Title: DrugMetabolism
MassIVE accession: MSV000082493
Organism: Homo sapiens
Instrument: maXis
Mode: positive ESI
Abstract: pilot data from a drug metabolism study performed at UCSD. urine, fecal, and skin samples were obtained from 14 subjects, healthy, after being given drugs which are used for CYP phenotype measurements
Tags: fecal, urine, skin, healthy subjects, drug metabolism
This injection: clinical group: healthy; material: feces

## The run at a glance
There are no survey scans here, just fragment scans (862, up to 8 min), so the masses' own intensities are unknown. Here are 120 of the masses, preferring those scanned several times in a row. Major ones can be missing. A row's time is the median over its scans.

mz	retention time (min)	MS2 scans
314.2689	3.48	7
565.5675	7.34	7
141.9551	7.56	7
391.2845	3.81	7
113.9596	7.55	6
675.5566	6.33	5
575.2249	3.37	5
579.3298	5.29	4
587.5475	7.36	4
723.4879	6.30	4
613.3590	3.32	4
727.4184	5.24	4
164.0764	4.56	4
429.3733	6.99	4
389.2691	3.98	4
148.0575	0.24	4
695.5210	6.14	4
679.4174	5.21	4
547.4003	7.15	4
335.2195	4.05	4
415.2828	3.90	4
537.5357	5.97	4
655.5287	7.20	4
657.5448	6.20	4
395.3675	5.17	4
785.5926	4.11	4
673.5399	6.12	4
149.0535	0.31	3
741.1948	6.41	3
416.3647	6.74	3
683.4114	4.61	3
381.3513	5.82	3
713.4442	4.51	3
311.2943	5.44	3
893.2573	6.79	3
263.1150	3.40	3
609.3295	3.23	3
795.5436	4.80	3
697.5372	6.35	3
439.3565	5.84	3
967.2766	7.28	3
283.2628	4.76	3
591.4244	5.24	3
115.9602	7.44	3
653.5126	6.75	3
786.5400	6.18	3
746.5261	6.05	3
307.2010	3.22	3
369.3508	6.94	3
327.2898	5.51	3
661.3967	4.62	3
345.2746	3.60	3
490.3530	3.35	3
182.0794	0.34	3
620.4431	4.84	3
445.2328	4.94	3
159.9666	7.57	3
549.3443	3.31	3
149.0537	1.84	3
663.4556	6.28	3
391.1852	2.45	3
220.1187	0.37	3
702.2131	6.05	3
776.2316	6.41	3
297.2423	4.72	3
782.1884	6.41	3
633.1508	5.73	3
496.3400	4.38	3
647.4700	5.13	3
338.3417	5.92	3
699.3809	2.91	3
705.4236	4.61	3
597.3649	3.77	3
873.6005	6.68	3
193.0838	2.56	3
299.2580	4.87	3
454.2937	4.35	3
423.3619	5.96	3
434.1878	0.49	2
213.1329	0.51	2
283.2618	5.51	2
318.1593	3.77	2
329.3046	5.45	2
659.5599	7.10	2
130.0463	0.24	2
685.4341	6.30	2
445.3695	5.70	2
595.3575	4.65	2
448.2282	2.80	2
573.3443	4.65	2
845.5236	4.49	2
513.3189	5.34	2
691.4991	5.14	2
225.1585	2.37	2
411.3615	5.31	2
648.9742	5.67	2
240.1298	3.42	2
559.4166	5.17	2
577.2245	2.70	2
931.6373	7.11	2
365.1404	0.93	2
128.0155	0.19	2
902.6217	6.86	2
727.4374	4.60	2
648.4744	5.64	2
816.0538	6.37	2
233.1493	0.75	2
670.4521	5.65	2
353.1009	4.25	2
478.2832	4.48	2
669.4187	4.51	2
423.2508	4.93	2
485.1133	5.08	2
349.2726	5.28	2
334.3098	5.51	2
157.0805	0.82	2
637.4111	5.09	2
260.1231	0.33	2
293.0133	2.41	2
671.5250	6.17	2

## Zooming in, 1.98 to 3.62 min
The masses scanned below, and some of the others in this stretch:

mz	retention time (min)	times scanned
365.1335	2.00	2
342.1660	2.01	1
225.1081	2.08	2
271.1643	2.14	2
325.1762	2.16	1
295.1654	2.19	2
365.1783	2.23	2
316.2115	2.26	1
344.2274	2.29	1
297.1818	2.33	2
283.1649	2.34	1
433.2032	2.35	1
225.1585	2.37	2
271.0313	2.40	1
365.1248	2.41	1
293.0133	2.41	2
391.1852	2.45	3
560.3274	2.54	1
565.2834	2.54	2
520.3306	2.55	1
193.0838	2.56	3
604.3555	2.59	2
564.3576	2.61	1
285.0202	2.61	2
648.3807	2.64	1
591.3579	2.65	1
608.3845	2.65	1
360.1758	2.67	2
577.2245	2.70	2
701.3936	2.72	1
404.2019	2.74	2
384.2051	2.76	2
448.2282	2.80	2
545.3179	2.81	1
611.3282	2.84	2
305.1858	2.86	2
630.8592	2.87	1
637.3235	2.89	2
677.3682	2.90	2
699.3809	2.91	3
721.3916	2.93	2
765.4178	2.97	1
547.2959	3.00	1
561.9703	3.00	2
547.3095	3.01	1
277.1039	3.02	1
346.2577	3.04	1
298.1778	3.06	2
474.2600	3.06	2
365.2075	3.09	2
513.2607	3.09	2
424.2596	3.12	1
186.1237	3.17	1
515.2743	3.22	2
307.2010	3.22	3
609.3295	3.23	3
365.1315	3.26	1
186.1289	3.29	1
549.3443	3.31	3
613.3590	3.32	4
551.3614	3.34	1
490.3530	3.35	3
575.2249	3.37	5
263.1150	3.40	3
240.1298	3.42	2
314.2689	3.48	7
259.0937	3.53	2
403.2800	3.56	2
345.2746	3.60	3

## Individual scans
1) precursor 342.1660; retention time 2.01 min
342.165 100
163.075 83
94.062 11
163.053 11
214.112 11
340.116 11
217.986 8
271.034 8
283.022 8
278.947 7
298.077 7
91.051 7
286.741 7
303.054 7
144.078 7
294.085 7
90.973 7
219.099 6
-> Ion formula probably C20H24NO4+. This scan alone may not settle the call.
Peak formulas, by exact mass: m/z 144.078 C10H10N+ (C10H14O4 lost) | m/z 163.053 C13H7+ (C7H17NO4 lost) | m/z 163.075 C10H11O2+ (C10H13NO2 lost) | m/z 219.099 C13H15O3+ (C7H9NO lost) | m/z 342.165 precursor

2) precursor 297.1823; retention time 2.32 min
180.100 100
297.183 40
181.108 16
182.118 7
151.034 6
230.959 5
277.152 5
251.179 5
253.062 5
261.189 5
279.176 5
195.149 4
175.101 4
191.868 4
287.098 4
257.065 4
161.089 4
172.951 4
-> Ion C15H25N2O4+, likely [M+H]+ of C15H24N2O4; structure open. This scan alone may not settle the call.
Peak formulas, by exact mass: m/z 180.100 C10H14NO2+ (C5H11NO2 lost) | m/z 182.118 C10H16NO2+ (C5H9NO2 lost) | m/z 195.149 C11H19N2O+ (C4H6O3 lost) | m/z 297.183 precursor

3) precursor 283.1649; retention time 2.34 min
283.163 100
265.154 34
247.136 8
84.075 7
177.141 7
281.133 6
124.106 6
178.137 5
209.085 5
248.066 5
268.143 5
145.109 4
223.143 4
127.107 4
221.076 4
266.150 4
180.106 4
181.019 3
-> Neutral losses: H2O to 265.154, C2H4O2 to 223.143. Ranked ion formulas (unconfirmed): C14H23N2O4+ 0.47.

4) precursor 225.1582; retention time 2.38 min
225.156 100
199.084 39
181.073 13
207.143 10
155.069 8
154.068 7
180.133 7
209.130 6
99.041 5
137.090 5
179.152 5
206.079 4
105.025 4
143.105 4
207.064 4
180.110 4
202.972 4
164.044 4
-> Ion formula probably C12H21N2O2+. This spectrum alone may not be enough to confirm it.

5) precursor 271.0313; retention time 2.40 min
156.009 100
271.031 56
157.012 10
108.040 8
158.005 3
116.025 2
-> [M+H]+ of sulfamethizole (C9H10N4O2S2); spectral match. Cc1nnc(NS(=O)(=O)c2ccc(N)cc2)s1. Class: Benzenoids / Benzene and substituted derivatives.

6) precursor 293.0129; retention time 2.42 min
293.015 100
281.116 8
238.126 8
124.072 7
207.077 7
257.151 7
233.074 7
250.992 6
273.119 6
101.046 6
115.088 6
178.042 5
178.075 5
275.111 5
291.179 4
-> Elutes with scan 5, and together they fit one molecule, C9H10N4O2S2, as [M+H]+ there and [M+Na]+ here. That would make the ion C9H10N4NaO2S2+.

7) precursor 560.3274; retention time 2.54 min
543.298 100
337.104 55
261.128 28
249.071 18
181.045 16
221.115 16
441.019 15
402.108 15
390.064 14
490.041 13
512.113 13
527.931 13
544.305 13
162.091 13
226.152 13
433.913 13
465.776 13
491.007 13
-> Neutral losses: NH3 to 543.298. Ranked ion formulas (unconfirmed): C28H47N3NaO7+ 0.17.

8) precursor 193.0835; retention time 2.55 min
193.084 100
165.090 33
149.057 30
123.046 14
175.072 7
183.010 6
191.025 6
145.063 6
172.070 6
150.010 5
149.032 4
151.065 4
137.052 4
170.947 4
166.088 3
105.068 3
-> Composition C11H13O3+; not identified further. This scan alone may not settle the call.

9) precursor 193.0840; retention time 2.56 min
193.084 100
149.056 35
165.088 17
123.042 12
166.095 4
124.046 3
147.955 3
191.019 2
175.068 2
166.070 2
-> Ion formula probably C11H13O3+. This scan alone may not settle the call.

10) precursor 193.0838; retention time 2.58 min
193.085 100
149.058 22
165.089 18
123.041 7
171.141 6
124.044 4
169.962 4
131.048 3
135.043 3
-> Ion formula probably C11H13O3+. This scan alone may not settle the call.
Peak formulas, by exact mass: m/z 131.048 C9H7O+ (C2H6O2 lost) | m/z 135.043 C8H7O2+ (C3H6O lost) | m/z 149.058 C9H9O2+ (C2H4O lost) | m/z 165.089 C10H13O2+ (CO lost) | m/z 193.085 precursor
Ranked candidates for C11H14O4 [M+H-H2O]+: O=C(O)CCCCc1cc(O)cc(O)c1 (0.27) | 5-34DiHydroxyPhenylValeric acid, O=C(O)CCCCc1ccc(O)c(O)c1 (0.07) | other (0.66)

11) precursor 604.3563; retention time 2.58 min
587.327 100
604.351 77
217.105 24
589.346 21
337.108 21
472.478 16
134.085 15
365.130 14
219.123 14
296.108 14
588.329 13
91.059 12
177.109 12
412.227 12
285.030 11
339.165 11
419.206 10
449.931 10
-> Ion C26H54NO14+, likely [M+NH4]+ of C26H50O14; structure open. This scan alone may not settle the call.
Peak formulas, by exact mass: m/z 217.105 C10H17O5+ | m/z 219.123 C10H19O5+ | m/z 339.165 C14H27O9+ | m/z 365.130 C11H25O13+ | m/z 419.206 C16H35O12+ (C10H19NO2 lost) | m/z 587.327 C26H51O14+ (NH3 lost) | m/z 604.351 precursor
Ranked candidates for C26H50O14 [M+NH4]+: OCCOCCOCCOCCOCCOC1COC2C(OCCOCCOCCOCCOCCO)COC12 (in silico) (0.08) | O=C(CCCCC(=O)OCCOCCOCCOCCOCCO)OCCOCCOCCOCCOCCO (in silico) (0.03) | other (0.89)

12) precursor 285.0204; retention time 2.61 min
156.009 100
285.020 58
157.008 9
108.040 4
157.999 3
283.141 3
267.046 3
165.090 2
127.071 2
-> [M+H]+ of C10H9ClN4O2S; best candidate, uncertain: Sulfachloropyridazine, Nc1ccc(S(=O)(=O)Nc2ccc(Cl)nn2)cc1. Likely class: Benzene and substituted derivatives. This scan alone may not settle the call.
Ranked candidates for C10H9ClN4O2S [M+H]+: Sulfachloropyridazine, Nc1ccc(S(=O)(=O)Nc2ccc(Cl)nn2)cc1 (0.52) | Sulfaclozine, Nc1ccc(S(=O)(=O)Nc2cncc(Cl)n2)cc1 (0.32) | other (0.16)

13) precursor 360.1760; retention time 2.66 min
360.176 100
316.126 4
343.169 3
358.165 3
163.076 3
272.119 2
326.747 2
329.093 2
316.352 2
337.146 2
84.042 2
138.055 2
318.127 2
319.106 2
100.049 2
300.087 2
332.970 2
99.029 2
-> Neutral losses: C3H6 to 318.127. Small ions: 100.049 C3H6N3O+.

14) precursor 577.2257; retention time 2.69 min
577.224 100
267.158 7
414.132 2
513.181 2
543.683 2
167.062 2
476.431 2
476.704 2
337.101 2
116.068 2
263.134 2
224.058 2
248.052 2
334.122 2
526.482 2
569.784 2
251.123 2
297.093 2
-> Composition C27H38NaO12+; not identified further. Another ion of the same compound would help confirm this.

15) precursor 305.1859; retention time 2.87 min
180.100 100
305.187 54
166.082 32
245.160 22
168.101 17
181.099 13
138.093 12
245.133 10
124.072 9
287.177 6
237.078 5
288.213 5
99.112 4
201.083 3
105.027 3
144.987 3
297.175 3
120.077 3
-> Ion formula probably C17H25N2O3+. This scan alone may not settle the call.
Peak formulas, by exact mass: m/z 168.101 C9H14NO2+ (C8H11NO lost) | m/z 180.100 C10H14NO2+ (C7H11NO lost) | m/z 181.099 C14H13+ | m/z 287.177 C17H23N2O2+ (H2O lost) | m/z 305.187 precursor

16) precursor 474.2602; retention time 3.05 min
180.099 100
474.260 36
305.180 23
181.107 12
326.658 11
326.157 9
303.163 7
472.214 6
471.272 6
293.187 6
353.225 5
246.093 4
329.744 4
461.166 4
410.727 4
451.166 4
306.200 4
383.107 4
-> Ranked ion formulas (unconfirmed): C23H41NO7P+ 0.17.

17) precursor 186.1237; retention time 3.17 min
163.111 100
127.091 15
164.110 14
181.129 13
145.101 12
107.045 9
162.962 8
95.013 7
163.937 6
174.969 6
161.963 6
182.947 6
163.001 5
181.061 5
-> Not annotated.

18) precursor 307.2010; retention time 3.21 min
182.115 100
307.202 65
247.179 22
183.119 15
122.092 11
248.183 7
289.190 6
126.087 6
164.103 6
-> Ion C17H27N2O3+, likely [M+H]+ of C17H26N2O3; structure open.
Peak formulas, by exact mass: m/z 182.115 C10H16NO2+ (C7H11NO lost) | m/z 247.179 C15H23N2O+ (C2H4O2 lost) | m/z 289.190 C17H25N2O2+ (H2O lost) | m/z 307.202 precursor

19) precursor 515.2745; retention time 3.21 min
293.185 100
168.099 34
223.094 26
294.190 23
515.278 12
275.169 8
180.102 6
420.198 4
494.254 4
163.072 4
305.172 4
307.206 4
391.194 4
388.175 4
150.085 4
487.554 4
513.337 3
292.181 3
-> Ion formula probably C28H39N2O7+.
Peak formulas, by exact mass: m/z 163.072 C5H11N2O4+ | m/z 180.102 C10H14NO2+ | m/z 223.094 C12H15O4+ | m/z 293.185 C16H25N2O3+ | m/z 420.198 C22H30NO7+ (C6H9N lost) | m/z 515.278 precursor

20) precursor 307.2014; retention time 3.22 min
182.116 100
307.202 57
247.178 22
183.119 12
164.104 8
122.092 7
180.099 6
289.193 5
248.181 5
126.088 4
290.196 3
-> Ion C17H27N2O3+, likely [M+H]+ of C17H26N2O3; structure open.
Peak formulas, by exact mass: m/z 182.116 C10H16NO2+ (C7H11NO lost) | m/z 247.178 C15H23N2O+ (C2H4O2 lost) | m/z 289.193 C17H25N2O2+ (H2O lost) | m/z 307.202 precursor

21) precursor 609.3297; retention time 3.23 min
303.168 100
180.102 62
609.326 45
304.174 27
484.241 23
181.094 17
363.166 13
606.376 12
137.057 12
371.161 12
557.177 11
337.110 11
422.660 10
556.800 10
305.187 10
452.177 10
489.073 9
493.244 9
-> Ion C33H45N4O7+, likely [M+H]+ of C33H44N4O7; structure open. Likely class: Tetrapyrroles and derivatives. This scan alone may not settle the call.
Peak formulas, by exact mass: m/z 180.102 C10H14NO2+ | m/z 303.168 C17H23N2O3+ | m/z 337.110 C14H17N4O6+ | m/z 452.177 C24H26N3O6+ (C9H19NO lost) | m/z 609.326 precursor
Ranked candidates for C33H44N4O7 [M+H]+: CCC1=C(C)C(Cc2[nH]c(Cc3[nH]c(CC4NC(=O)C(C)=C4CCO)c(C)c3CCC(=O)O)c(CCC(=O)O)c2C)NC1=O (0.22) | CC=C1C(=O)NC(Cc2[nH]c(Cc3[nH]c(=CC4NC(=O)C(C)C4CC)c(=CO)c3CCC(=O)O)c(CCC(=O)O)c2C)C1C (0.03) | CCC1C(=O)NC(Cc2[nH]c(Cc3[nH]c(C=C4NC(=O)C(C)C4CC)c(C)c3CCC(=O)O)c(CCC(=O)O)c2C)C1=CO (0.03) | other (0.72)

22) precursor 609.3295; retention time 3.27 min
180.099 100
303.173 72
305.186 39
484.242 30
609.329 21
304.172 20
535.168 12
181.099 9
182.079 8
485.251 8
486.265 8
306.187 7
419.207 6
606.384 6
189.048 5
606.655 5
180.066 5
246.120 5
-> Ion C33H45N4O7+, likely [M+H]+ of C33H44N4O7; structure open. Likely class: Tetrapyrroles and derivatives. This scan alone may not settle the call.
Peak formulas, by exact mass: m/z 180.066 C9H10NO3+ | m/z 181.099 C14H13+ | m/z 189.048 C6H9N2O5+ | m/z 303.173 C22H23O+ | m/z 304.172 C14H26NO6+ | m/z 485.251 C28H37O7+ (C5H8N4 lost) | m/z 486.265 C31H36NO4+ (C2H9N3O3 lost) | m/z 609.329 precursor
Ranked candidates for C33H44N4O7 [M+H]+: CCC1=C(C)C(Cc2[nH]c(Cc3[nH]c(CC4NC(=O)C(C)=C4CCO)c(C)c3CCC(=O)O)c(CCC(=O)O)c2C)NC1=O (0.22) | CC=C1C(=O)NC(Cc2[nH]c(Cc3[nH]c(=CC4NC(=O)C(C)C4CC)c(=CO)c3CCC(=O)O)c(CCC(=O)O)c2C)C1C (0.03) | CCC1C(=O)NC(Cc2[nH]c(Cc3[nH]c(C=C4NC(=O)C(C)C4CC)c(C)c3CCC(=O)O)c(CCC(=O)O)c2C)C1=CO (0.03) | other (0.72)

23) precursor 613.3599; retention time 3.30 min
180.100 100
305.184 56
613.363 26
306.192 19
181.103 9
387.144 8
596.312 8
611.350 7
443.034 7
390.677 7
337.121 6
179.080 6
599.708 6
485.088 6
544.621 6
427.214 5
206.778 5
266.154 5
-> Ion formula probably C33H49N4O7+. This scan alone may not settle the call.
Peak formulas, by exact mass: m/z 179.080 C9H11N2O2+ | m/z 180.100 C10H14NO2+ | m/z 266.154 C18H20NO+ | m/z 305.184 C17H25N2O3+ | m/z 337.121 C24H17O2+ | m/z 387.144 C21H23O7+ | m/z 427.214 C19H31N4O7+ (C14H18 lost) | m/z 613.363 precursor

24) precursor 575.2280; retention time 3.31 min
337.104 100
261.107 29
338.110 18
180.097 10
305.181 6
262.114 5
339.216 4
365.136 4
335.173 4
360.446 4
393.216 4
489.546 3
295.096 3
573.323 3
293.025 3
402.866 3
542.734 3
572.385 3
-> Ion formula probably C31H36NaO9+.
Peak formulas, by exact mass: m/z 261.107 C13H18NaO4+

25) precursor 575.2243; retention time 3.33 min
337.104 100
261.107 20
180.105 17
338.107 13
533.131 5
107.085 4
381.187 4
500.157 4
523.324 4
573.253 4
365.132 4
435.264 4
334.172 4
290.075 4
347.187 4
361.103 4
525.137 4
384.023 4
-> Ion C31H36NaO9+, likely [M+Na]+ of C31H36O9; structure open. This scan alone may not settle the call.
Peak formulas, by exact mass: m/z 107.085 C8H11+ | m/z 261.107 C13H18NaO4+ | m/z 365.132 C20H22NaO5+

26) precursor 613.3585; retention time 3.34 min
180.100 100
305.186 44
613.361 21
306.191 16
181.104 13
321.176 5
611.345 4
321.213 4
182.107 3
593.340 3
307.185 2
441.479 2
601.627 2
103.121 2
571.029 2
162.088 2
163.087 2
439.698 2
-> Ion formula probably C33H49N4O7+.
Peak formulas, by exact mass: m/z 321.176 C12H25N4O6+ | m/z 613.361 precursor

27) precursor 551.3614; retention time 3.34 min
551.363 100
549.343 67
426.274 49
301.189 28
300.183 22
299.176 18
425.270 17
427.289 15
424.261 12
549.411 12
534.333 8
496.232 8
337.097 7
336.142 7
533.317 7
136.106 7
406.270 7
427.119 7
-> Neutral losses: NH3 to 534.333. Ranked ion formulas (unconfirmed): C25H51N4O9+ 0.09.

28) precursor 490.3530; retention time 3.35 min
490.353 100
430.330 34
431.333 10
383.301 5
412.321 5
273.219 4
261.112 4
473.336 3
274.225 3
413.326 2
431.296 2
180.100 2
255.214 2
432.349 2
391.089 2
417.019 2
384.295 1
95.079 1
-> Ion formula probably C29H48NO5+.
Peak formulas, by exact mass: m/z 180.100 C10H14NO2+ | m/z 261.112 C15H17O4+ | m/z 273.219 C19H29O+ | m/z 412.321 C27H42NO2+ (C2H6O3 lost) | m/z 413.326 C24H45O5+ (C5H3N lost) | m/z 430.330 C27H44NO3+ (C2H4O2 lost) | m/z 432.349 C27H46NO3+ (C2H2O2 lost) | m/z 490.353 precursor

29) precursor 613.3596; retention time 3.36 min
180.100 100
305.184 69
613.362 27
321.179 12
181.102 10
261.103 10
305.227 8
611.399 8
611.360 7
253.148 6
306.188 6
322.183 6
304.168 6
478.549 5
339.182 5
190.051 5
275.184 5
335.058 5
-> Ion formula probably C33H49N4O7+. This scan alone may not settle the call.
Peak formulas, by exact mass: m/z 180.100 C10H14NO2+ | m/z 253.148 C8H21N4O5+ | m/z 261.103 C17H13N2O+ | m/z 304.168 C21H22NO+ | m/z 305.184 C17H25N2O3+ | m/z 305.227 C23H29+ | m/z 321.179 C17H25N2O4+ | m/z 322.183 C14H28NO7+ | m/z 613.362 precursor

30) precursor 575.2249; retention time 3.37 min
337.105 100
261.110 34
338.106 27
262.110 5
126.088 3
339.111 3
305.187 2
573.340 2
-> Ion formula probably C31H36NaO9+.

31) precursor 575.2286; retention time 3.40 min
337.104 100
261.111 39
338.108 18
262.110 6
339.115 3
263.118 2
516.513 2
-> Ion formula probably C31H36NaO9+.

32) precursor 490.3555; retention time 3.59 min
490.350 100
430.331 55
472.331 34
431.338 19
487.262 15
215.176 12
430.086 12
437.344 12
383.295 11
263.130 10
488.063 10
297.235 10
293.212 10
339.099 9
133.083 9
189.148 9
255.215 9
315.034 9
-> Ion formula probably C29H48NO5+. This scan alone may not settle the call.

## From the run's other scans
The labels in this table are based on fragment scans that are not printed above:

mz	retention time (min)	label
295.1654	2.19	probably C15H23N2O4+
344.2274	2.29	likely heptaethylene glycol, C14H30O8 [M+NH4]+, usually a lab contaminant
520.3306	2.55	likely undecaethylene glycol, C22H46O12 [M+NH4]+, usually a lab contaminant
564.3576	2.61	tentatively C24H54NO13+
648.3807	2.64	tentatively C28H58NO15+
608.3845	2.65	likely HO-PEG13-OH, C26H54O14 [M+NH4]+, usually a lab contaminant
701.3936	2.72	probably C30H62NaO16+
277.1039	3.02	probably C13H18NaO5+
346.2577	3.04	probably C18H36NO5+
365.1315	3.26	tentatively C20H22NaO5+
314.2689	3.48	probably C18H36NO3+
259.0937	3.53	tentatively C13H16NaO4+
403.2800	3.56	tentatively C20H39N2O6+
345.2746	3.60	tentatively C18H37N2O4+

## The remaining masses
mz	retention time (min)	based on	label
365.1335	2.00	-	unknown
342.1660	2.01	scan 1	tentatively C20H24NO4+
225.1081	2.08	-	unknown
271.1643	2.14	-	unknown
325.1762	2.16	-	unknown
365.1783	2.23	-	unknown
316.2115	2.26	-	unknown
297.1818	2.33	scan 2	probably C15H24N2O4 [M+H]+
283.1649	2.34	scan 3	unknown
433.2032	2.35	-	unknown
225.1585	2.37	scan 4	tentatively C12H21N2O2+
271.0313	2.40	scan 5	putatively sulfamethizole, C9H10N4O2S2 [M+H]+, often an added standard
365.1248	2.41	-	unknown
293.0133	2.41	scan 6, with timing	probably [M+Na]+ of the molecule that gives 271.0313 (putatively sulfamethizole), often an added standard
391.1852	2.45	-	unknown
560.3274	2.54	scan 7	unknown
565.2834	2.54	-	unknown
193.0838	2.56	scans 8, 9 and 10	probably C11H13O3+
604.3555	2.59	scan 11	probably C26H50O14 [M+NH4]+
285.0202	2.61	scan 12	tentatively Sulfachloropyridazine, C10H9ClN4O2S [M+H]+, often an added standard
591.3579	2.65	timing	probably [M+H]+ of the molecule that gives 608.3845 (likely HO-PEG13-OH), usually a lab contaminant
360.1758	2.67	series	likely an ethoxylated polymer, one of a series 44.026 Da apart in neutral mass
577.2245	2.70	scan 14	probably C27H38NaO12+
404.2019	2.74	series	likely an ethoxylated polymer, one of a series 44.026 Da apart in neutral mass
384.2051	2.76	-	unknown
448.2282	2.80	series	likely an ethoxylated polymer, one of a series 44.026 Da apart in neutral mass
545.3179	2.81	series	likely an ethoxylated polymer, one of a series 44.026 Da apart in neutral mass
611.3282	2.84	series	likely an ethoxylated polymer, one of a series 44.026 Da apart in neutral mass
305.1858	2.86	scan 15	tentatively C17H25N2O3+
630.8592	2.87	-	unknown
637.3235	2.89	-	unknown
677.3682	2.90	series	likely an ethoxylated polymer, one of a series 44.026 Da apart in neutral mass
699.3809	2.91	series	likely an ethoxylated polymer, one of a series 44.026 Da apart in neutral mass
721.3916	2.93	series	likely an ethoxylated polymer, one of a series 44.026 Da apart in neutral mass
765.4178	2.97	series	likely an ethoxylated polymer, one of a series 44.026 Da apart in neutral mass
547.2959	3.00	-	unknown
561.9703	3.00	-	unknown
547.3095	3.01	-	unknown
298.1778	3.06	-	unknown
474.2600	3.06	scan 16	unknown
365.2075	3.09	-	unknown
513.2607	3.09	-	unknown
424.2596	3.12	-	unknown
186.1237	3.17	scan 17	unknown
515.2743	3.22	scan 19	tentatively C28H39N2O7+
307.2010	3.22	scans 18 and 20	probably C17H26N2O3 [M+H]+
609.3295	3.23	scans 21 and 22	probably C33H44N4O7 [M+H]+
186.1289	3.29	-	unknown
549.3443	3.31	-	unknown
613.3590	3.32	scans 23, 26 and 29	tentatively C33H49N4O7+
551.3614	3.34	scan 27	unknown
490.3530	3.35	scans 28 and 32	tentatively C29H48NO5+
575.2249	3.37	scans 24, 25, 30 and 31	probably C31H36O9 [M+Na]+
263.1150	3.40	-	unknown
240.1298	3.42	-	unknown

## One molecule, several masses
- At 2.40 min, 2 masses probably come from one molecule, putatively sulfamethizole (C9H10N4O2S2), often an added standard: 271.0313 [M+H]+ and 293.0133 [M+Na]+.
- At 2.65 min, 2 masses probably come from one molecule, likely HO-PEG13-OH (C26H54O14), usually a lab contaminant: 608.3845 [M+NH4]+ and 591.3579 [M+H]+.